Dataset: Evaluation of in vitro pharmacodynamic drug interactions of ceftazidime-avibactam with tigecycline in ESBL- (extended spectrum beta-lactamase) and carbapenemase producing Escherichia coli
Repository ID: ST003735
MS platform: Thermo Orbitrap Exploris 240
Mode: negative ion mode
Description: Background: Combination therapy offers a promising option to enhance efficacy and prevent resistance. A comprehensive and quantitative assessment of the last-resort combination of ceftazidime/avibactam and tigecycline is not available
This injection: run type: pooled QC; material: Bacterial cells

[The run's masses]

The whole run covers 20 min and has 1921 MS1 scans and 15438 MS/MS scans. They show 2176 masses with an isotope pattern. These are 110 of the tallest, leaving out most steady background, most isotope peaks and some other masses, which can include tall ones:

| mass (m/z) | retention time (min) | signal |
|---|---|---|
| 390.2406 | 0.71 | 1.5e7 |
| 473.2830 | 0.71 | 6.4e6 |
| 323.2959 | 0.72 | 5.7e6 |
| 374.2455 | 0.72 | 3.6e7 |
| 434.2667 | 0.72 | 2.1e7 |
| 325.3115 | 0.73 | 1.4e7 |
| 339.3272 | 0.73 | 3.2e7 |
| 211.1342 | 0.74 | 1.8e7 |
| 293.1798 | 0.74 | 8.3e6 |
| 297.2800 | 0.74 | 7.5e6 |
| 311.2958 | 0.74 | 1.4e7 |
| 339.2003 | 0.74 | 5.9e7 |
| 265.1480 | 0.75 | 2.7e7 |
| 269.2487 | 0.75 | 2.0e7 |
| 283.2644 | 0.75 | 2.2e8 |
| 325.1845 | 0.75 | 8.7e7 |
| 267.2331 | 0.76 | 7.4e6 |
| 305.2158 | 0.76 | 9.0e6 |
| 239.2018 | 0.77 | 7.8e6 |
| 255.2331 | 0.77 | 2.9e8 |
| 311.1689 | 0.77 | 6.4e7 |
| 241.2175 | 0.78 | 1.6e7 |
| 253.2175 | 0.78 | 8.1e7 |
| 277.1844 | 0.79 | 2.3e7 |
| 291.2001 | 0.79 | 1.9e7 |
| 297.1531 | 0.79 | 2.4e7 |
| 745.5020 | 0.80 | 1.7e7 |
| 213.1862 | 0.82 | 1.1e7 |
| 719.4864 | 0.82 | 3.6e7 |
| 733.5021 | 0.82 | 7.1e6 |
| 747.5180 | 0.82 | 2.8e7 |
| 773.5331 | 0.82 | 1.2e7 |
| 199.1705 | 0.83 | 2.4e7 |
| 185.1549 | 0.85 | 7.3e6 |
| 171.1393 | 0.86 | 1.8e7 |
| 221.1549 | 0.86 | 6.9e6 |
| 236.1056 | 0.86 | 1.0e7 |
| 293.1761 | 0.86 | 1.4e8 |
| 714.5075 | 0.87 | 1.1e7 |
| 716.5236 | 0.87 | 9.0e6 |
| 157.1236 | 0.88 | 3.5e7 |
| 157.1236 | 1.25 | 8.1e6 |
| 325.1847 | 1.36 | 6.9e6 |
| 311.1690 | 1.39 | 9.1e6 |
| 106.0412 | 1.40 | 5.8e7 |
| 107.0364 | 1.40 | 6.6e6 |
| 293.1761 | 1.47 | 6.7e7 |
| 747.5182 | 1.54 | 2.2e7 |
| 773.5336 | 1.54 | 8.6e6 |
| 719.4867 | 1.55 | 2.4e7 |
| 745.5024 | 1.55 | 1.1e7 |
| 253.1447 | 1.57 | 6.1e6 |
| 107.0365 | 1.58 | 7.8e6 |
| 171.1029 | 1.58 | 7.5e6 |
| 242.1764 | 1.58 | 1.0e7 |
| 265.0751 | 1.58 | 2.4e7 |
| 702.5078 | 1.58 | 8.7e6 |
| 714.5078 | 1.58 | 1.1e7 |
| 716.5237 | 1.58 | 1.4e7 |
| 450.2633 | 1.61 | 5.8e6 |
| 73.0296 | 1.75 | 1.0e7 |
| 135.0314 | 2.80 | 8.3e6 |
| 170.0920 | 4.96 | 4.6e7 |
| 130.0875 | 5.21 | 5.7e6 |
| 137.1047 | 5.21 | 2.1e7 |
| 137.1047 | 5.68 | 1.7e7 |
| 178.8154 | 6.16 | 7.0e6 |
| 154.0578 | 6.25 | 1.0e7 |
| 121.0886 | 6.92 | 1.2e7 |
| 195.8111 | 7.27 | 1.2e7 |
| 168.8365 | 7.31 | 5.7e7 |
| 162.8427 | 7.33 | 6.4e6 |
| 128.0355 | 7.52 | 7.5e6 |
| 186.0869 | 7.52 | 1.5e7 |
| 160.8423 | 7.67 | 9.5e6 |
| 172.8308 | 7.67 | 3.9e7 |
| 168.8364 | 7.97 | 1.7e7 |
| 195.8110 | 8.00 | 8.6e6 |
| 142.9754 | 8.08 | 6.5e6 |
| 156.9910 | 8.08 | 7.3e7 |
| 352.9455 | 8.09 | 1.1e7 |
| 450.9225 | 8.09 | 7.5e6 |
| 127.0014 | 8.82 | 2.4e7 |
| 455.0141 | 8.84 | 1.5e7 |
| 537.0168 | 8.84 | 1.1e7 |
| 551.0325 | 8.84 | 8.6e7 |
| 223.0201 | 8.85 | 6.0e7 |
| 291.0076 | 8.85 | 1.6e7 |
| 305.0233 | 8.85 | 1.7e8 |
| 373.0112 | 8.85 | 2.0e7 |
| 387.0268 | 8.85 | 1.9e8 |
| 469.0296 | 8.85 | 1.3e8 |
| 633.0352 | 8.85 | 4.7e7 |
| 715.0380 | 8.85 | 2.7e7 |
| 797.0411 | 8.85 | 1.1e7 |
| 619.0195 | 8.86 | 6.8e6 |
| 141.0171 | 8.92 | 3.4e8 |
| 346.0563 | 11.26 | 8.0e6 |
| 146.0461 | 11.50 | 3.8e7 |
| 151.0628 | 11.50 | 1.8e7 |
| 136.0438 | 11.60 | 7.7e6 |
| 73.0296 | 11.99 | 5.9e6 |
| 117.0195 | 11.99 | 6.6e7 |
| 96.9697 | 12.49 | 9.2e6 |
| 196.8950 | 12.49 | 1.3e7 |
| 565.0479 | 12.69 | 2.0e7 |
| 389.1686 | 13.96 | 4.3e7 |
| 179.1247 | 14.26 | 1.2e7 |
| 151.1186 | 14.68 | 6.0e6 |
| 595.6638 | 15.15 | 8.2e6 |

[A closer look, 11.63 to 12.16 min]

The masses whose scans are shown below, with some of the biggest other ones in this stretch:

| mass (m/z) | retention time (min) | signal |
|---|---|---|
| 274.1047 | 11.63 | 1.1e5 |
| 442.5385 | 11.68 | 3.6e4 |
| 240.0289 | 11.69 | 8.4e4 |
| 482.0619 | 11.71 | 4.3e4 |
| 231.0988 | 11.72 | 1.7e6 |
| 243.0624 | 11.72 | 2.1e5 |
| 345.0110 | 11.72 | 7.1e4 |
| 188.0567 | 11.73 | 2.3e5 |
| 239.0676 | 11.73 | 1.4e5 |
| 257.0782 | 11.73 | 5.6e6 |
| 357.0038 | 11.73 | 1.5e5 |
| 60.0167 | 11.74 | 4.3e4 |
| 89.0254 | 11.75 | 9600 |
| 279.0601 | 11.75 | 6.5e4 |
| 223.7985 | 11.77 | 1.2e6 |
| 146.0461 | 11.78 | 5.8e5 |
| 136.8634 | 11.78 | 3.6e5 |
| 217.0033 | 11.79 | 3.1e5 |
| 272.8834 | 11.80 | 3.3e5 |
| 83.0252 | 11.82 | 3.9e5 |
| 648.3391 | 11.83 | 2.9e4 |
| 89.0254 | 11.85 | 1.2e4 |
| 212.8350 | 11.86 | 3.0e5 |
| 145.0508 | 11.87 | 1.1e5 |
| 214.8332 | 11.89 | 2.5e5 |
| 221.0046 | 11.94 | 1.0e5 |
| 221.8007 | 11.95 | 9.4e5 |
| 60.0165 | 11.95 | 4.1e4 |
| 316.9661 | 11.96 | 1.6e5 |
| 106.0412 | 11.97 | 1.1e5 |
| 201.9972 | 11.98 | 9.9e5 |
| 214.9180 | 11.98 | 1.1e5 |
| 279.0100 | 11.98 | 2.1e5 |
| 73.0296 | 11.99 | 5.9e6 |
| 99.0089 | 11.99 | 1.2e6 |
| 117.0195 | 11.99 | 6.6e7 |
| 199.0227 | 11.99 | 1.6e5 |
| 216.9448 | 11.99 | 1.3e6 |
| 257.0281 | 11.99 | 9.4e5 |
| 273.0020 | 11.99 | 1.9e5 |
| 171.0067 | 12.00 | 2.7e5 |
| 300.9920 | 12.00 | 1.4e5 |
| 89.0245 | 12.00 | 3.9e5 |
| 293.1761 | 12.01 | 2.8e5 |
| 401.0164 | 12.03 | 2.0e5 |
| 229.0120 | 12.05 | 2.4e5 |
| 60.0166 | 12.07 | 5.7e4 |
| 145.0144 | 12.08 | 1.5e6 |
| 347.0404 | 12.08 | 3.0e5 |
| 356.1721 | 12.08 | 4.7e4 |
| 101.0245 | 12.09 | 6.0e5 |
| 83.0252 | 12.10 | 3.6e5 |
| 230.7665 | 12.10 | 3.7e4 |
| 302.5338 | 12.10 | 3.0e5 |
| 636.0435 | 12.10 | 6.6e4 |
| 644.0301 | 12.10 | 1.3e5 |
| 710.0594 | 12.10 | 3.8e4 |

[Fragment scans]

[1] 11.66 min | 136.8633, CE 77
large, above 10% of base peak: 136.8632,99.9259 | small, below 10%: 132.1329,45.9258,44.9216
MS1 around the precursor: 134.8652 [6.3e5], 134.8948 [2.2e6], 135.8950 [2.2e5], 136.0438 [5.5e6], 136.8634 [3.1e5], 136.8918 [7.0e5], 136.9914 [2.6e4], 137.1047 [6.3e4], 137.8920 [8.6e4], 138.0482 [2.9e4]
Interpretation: Likely inorganic or metal-containing ion. A better scan would help confirm this. The spectrum may be mixed.

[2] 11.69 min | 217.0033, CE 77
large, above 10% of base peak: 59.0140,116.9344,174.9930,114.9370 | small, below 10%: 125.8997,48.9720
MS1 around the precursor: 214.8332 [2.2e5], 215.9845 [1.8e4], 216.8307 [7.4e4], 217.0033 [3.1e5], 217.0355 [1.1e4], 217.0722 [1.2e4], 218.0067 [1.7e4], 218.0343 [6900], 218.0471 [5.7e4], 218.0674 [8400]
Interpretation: Losses from the precursor: C2H2O to 174.9930.

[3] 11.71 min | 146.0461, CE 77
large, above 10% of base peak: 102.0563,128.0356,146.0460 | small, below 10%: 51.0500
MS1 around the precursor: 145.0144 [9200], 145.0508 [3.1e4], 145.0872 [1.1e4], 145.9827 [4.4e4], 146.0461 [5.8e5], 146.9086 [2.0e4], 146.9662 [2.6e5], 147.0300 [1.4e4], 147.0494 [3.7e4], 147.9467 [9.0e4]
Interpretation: Tentatively glutamic acid, NC(CCC(=O)O)C(=O)O or a related isomer (C5H9NO4, [M-H]-). Likely class: Carboxylic acids and derivatives.
Assigned peaks:
- m/z 102.0563 C4H8NO2- (loss of CO2)
- m/z 128.0356 C5H6NO3- (loss of H2O)
- m/z 146.0460 C5H8NO4- precursor
Possible structures for C5H9NO4 [M-H]- (probability):
- glutamic acid, NC(CCC(=O)O)C(=O)O 0.48
- threo-beta-Methylaspartic acid, CC(C(=O)O)C(N)C(=O)O 0.09
- 3-Aminopentanedioic acid, NC(CC(=O)O)CC(=O)O 0.07
- something else 0.36

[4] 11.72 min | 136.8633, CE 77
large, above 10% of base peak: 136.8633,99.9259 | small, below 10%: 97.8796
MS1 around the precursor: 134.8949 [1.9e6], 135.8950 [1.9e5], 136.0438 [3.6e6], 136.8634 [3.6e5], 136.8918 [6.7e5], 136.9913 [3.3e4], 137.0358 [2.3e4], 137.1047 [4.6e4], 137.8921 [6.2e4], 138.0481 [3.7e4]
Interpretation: Likely inorganic or metal-containing ion. A better scan would help confirm this. The spectrum may be mixed.

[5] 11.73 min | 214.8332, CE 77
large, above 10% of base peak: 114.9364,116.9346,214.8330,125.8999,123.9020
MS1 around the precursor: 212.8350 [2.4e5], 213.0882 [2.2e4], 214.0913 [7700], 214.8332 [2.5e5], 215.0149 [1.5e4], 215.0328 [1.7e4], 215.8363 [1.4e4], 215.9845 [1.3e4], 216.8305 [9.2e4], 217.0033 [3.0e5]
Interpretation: Likely inorganic or metal-containing ion.

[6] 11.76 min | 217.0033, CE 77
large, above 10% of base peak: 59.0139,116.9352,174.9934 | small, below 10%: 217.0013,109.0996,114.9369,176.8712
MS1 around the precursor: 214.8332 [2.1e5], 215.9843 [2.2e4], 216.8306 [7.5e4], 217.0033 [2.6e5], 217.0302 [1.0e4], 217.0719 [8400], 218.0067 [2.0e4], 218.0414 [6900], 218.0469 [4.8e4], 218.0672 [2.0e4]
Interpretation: Formula candidates: C4H11O6P2-, score 0.15. Losses from the precursor: C2H2O to 174.9934.

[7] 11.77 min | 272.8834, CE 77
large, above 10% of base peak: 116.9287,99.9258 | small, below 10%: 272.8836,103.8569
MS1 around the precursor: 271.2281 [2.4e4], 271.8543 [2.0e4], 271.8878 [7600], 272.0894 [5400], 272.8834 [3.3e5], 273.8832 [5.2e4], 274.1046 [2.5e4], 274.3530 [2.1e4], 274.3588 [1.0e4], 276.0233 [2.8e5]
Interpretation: Likely inorganic or metal-containing ion. A better scan would help confirm this.

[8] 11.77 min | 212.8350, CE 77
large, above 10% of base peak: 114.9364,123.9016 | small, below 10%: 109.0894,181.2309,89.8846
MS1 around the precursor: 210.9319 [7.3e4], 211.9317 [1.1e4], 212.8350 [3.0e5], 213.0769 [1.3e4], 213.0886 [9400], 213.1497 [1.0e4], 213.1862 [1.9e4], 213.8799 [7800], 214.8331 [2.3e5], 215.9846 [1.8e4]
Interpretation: Likely inorganic or metal-containing ion.

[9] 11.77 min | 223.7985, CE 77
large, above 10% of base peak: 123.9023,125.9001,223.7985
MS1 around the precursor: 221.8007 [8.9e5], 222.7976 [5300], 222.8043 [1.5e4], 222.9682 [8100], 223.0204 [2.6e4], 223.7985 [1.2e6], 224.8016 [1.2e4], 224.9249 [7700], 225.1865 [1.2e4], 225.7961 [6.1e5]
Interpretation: Likely inorganic or metal-containing ion. A better scan would help confirm this.

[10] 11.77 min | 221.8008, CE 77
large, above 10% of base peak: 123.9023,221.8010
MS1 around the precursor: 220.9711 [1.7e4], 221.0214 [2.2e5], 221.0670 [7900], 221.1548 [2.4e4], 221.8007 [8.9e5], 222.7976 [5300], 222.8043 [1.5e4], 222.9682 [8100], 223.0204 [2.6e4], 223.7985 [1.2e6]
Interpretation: Likely inorganic or metal-containing ion.

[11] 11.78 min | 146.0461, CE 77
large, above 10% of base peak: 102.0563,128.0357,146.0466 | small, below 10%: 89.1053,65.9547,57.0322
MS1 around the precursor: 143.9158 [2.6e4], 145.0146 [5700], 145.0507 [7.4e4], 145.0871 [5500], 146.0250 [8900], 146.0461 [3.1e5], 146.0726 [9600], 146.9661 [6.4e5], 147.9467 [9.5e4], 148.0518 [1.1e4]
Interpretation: Tentatively glutamic acid, NC(CCC(=O)O)C(=O)O (C5H9NO4, [M-H]-). Likely class: Carboxylic acids and derivatives.
Assigned peaks:
- m/z 102.0563 C4H8NO2- (loss of CO2)
- m/z 128.0357 C5H6NO3- (loss of H2O)
- m/z 146.0466 C5H8NO4- precursor
Possible structures for C5H9NO4 [M-H]- (probability):
- glutamic acid, NC(CCC(=O)O)C(=O)O 0.60
- threo-beta-Methylaspartic acid, CC(C(=O)O)C(N)C(=O)O 0.05
- 3-Aminopentanedioic acid, NC(CC(=O)O)CC(=O)O 0.04
- something else 0.31

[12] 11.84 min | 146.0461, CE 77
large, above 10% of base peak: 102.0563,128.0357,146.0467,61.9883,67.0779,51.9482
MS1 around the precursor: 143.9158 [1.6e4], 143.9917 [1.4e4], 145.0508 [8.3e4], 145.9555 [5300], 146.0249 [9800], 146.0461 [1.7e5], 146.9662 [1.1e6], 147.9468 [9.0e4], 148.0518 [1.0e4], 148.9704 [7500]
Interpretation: Composition C5H8NO4-; not identified further. Likely class: Carboxylic acids and derivatives.
Assigned peaks:
- m/z 102.0563 C4H8NO2- (loss of CO2)
- m/z 128.0357 C5H6NO3- (loss of H2O)
- m/z 146.0467 C5H8NO4- precursor

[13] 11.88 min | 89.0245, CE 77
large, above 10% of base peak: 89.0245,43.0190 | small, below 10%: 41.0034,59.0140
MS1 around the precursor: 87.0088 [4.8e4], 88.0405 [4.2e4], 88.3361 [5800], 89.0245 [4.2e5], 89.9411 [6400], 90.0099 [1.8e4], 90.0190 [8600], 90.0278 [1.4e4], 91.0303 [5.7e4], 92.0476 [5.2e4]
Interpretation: Composition C3H5O3-; not identified further.
Assigned peaks:
- m/z 41.0034 C2HO- (loss of CH4O2)
- m/z 43.0190 C2H3O- (loss of CH2O2)
- m/z 59.0140 C2H3O2- (loss of CH2O)
- m/z 89.0245 C3H5O3- precursor

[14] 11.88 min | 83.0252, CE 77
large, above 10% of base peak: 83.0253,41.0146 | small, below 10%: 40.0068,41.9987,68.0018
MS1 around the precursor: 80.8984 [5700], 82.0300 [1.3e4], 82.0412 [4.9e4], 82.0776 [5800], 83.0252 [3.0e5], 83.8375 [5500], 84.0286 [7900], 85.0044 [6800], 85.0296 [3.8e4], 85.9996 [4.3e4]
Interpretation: Ion C3H3N2O-, likely [M-H]- of C3H4N2O; structure open.
Assigned peaks:
- m/z 41.9987 CNO- (loss of C2H3N)
- m/z 68.0018 C2N2O-•
- m/z 83.0253 C3H3N2O- precursor
Possible structures for C3H4N2O [M-H]- (probability):
- N-cyanoacetamide, CC(=O)NC#N 0.43
- something else 0.57

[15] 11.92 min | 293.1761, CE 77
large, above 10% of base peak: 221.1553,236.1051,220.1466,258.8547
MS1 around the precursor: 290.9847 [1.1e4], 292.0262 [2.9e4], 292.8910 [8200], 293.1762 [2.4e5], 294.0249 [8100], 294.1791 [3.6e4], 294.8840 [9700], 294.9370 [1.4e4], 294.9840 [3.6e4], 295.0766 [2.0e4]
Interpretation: Ion C17H25O4-, likely [M-H]- of C17H26O4; structure open.
Assigned peaks:
- m/z 220.1466 C14H20O2-•
- m/z 221.1553 C14H21O2- (loss of C3H4O2)
- m/z 236.1051 C13H16O4-•
Possible structures for C17H26O4 [M-H]- (probability):
- CC(C)(C)C1=CC(O)(CCC(=O)O)C=C(C(C)(C)C)C1=O 0.36
- CCOC(=O)C1=CC(O)(C(C)(C)C)C(=O)C(C(C)(C)C)=C1 0.04
- (3,5-ditert-butyl-4-hydroxyphenyl) 3-hydroxypropanoate, CC(C)(C)c1cc(OC(=O)CCO)cc(C(C)(C)C)c1O 0.04
- something else 0.56

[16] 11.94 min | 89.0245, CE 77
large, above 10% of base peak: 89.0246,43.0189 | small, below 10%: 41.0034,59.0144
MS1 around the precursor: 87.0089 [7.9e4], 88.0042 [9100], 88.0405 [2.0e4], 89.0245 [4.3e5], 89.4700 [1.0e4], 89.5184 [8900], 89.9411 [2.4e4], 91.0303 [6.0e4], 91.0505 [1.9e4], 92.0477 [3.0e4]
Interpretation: Composition C3H5O3-; not identified further.
Assigned peaks:
- m/z 41.0034 C2HO- (loss of CH4O2)
- m/z 43.0189 C2H3O- (loss of CH2O2)
- m/z 59.0144 C2H3O2- (loss of CH2O)
- m/z 89.0246 C3H5O3- precursor

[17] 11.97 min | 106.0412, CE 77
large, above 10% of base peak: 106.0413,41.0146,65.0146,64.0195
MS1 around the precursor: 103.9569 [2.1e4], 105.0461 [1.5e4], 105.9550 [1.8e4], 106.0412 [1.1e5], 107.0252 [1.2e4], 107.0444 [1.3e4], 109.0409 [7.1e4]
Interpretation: Composition C5H4N3-; not identified further.
Assigned peaks:
- m/z 64.0195 C4H2N- (loss of CH2N2)
- m/z 65.0146 C3HN2- (loss of C2H3N)
- m/z 106.0413 C5H4N3- precursor

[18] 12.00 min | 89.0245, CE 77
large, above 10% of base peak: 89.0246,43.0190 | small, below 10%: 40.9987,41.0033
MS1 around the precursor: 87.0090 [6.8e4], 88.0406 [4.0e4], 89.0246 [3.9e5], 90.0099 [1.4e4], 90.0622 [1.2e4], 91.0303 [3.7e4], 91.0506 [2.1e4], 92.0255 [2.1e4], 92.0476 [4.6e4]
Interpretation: Composition C3H5O3-; not identified further.
Assigned peaks:
- m/z 41.0033 C2HO- (loss of CH4O2)
- m/z 43.0190 C2H3O- (loss of CH2O2)
- m/z 89.0246 C3H5O3- precursor

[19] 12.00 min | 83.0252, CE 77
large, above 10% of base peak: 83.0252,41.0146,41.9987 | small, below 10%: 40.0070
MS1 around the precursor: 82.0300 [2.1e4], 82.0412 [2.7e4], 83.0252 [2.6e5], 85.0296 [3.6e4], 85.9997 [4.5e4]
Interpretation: Ion C3H3N2O-, likely [M-H]- of C3H4N2O; structure open.
Assigned peaks:
- m/z 41.9987 CNO- (loss of C2H3N)
- m/z 83.0252 C3H3N2O- precursor
Possible structures for C3H4N2O [M-H]- (probability):
- N-cyanoacetamide, CC(=O)NC#N 0.31
- something else 0.69

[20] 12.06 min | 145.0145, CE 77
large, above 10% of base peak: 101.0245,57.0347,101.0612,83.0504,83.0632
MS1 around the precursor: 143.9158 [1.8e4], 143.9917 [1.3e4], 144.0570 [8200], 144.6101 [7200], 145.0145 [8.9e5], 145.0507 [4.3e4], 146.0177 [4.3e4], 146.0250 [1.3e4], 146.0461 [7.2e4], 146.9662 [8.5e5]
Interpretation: Composition C5H5O5-; not identified further.
Assigned peaks:
- m/z 57.0347 C3H5O- (loss of C2O4)
- m/z 101.0245 C4H5O3- (loss of CO2)

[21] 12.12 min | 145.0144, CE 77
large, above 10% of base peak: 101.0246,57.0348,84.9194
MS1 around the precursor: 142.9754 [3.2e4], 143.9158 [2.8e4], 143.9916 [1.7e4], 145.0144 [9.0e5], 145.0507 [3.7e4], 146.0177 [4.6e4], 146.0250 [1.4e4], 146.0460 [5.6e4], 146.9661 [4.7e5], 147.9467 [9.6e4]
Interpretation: Ion C5H5O5-, likely [M-H]- of C5H6O5; structure open.
Assigned peaks:
- m/z 57.0348 C3H5O- (loss of C2O4)
- m/z 101.0246 C4H5O3- (loss of CO2)
Possible structures for C5H6O5 [M-H]- (probability):
- Alpha-ketoglutaric acid, O=C(O)CCC(=O)C(=O)O 0.41
- Acetonedicarboxylic acid, O=C(O)CC(=O)CC(=O)O 0.18
- carboxy prop-1-enyl carbonate, CC=COC(=O)OC(=O)O 0.08
- something else 0.33

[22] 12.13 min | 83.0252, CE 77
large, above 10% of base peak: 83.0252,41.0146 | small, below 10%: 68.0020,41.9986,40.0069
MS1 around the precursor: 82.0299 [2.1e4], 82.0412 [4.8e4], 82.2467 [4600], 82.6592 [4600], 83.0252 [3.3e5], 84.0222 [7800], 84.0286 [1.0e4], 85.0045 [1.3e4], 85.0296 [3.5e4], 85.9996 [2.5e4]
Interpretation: Ion C3H3N2O-, likely [M-H]- of C3H4N2O; structure open.
Assigned peaks:
- m/z 41.9986 CNO- (loss of C2H3N)
- m/z 68.0020 C2N2O-•
- m/z 83.0252 C3H3N2O- precursor
Possible structures for C3H4N2O [M-H]- (probability):
- N-cyanoacetamide, CC(=O)NC#N 0.43
- something else 0.57

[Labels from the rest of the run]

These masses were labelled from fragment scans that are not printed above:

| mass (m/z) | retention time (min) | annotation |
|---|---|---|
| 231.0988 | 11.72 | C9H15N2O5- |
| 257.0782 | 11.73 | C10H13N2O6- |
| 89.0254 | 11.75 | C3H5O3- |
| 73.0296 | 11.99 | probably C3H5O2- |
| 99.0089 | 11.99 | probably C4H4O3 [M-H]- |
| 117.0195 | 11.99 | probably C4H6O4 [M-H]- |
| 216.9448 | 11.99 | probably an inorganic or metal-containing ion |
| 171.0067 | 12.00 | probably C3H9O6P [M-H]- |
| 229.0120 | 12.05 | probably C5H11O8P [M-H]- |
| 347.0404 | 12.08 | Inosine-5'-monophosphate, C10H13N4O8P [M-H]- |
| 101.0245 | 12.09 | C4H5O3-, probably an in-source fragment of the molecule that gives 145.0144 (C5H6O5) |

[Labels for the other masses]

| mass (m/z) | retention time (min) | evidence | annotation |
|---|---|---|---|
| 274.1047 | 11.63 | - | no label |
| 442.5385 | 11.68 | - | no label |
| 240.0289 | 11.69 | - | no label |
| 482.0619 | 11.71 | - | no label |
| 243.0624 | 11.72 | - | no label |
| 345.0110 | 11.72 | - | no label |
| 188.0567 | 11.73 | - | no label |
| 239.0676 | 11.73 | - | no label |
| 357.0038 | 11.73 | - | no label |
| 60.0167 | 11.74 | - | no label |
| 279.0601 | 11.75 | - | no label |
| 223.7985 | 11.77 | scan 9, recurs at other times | probably an inorganic or metal-containing ion (perhaps background, or a peak's tail) |
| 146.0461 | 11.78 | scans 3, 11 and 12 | tentatively glutamic acid or an isomer, C5H9NO4 [M-H]- |
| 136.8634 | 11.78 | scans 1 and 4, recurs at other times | probably an inorganic or metal-containing ion (perhaps background, or a peak's tail) |
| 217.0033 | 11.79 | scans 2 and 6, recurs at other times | no label (perhaps background, or a peak's tail) |
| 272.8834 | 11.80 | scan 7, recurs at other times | probably an inorganic or metal-containing ion (perhaps background, or a peak's tail) |
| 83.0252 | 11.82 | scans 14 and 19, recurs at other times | probably C3H4N2O [M-H]- (perhaps background, or a peak's tail) |
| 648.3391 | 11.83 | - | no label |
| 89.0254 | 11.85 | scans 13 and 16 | C3H5O3- |
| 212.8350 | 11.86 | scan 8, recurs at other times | probably an inorganic or metal-containing ion (perhaps background, or a peak's tail) |
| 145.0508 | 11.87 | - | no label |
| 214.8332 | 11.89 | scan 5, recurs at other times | probably an inorganic or metal-containing ion (perhaps background, or a peak's tail) |
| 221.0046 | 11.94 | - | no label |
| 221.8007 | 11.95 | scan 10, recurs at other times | probably an inorganic or metal-containing ion (perhaps background, or a peak's tail) |
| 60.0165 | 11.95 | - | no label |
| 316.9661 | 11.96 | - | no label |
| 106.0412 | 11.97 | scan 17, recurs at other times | C5H4N3- (perhaps background, or a peak's tail) |
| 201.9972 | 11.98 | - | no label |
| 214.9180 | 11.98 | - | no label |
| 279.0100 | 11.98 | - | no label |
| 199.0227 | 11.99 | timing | probably [M-H+CH3COONa]- of the molecule that gives 117.0195 (C4H6O4) |
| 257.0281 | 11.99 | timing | probably [2M+Na-2H]- of the molecule that gives 117.0195 (C4H6O4) |
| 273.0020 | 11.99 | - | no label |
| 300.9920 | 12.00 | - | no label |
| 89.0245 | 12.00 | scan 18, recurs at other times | C3H5O3- (perhaps background, or a peak's tail) |
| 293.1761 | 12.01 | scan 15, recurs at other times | probably C17H26O4 [M-H]- (perhaps background, or a peak's tail) |
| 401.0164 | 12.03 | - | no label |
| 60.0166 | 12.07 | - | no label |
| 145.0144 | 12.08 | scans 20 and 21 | probably C5H6O5 [M-H]- |
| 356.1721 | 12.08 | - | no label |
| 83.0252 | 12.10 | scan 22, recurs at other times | probably C3H4N2O [M-H]- (perhaps background, or a peak's tail) |
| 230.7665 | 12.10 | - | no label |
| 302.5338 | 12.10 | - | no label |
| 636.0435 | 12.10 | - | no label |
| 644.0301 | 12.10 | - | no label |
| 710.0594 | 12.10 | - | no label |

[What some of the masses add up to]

- At 11.99 min, 3 masses probably come from one molecule, C4H6O4: 117.0195 [M-H]-, 199.0227 [M-H+CH3COONa]- and 257.0281 [2M+Na-2H]-.
- At 12.08 min, 2 masses probably come from one molecule, C5H6O5: 145.0144 [M-H]- and 101.0245 fragment.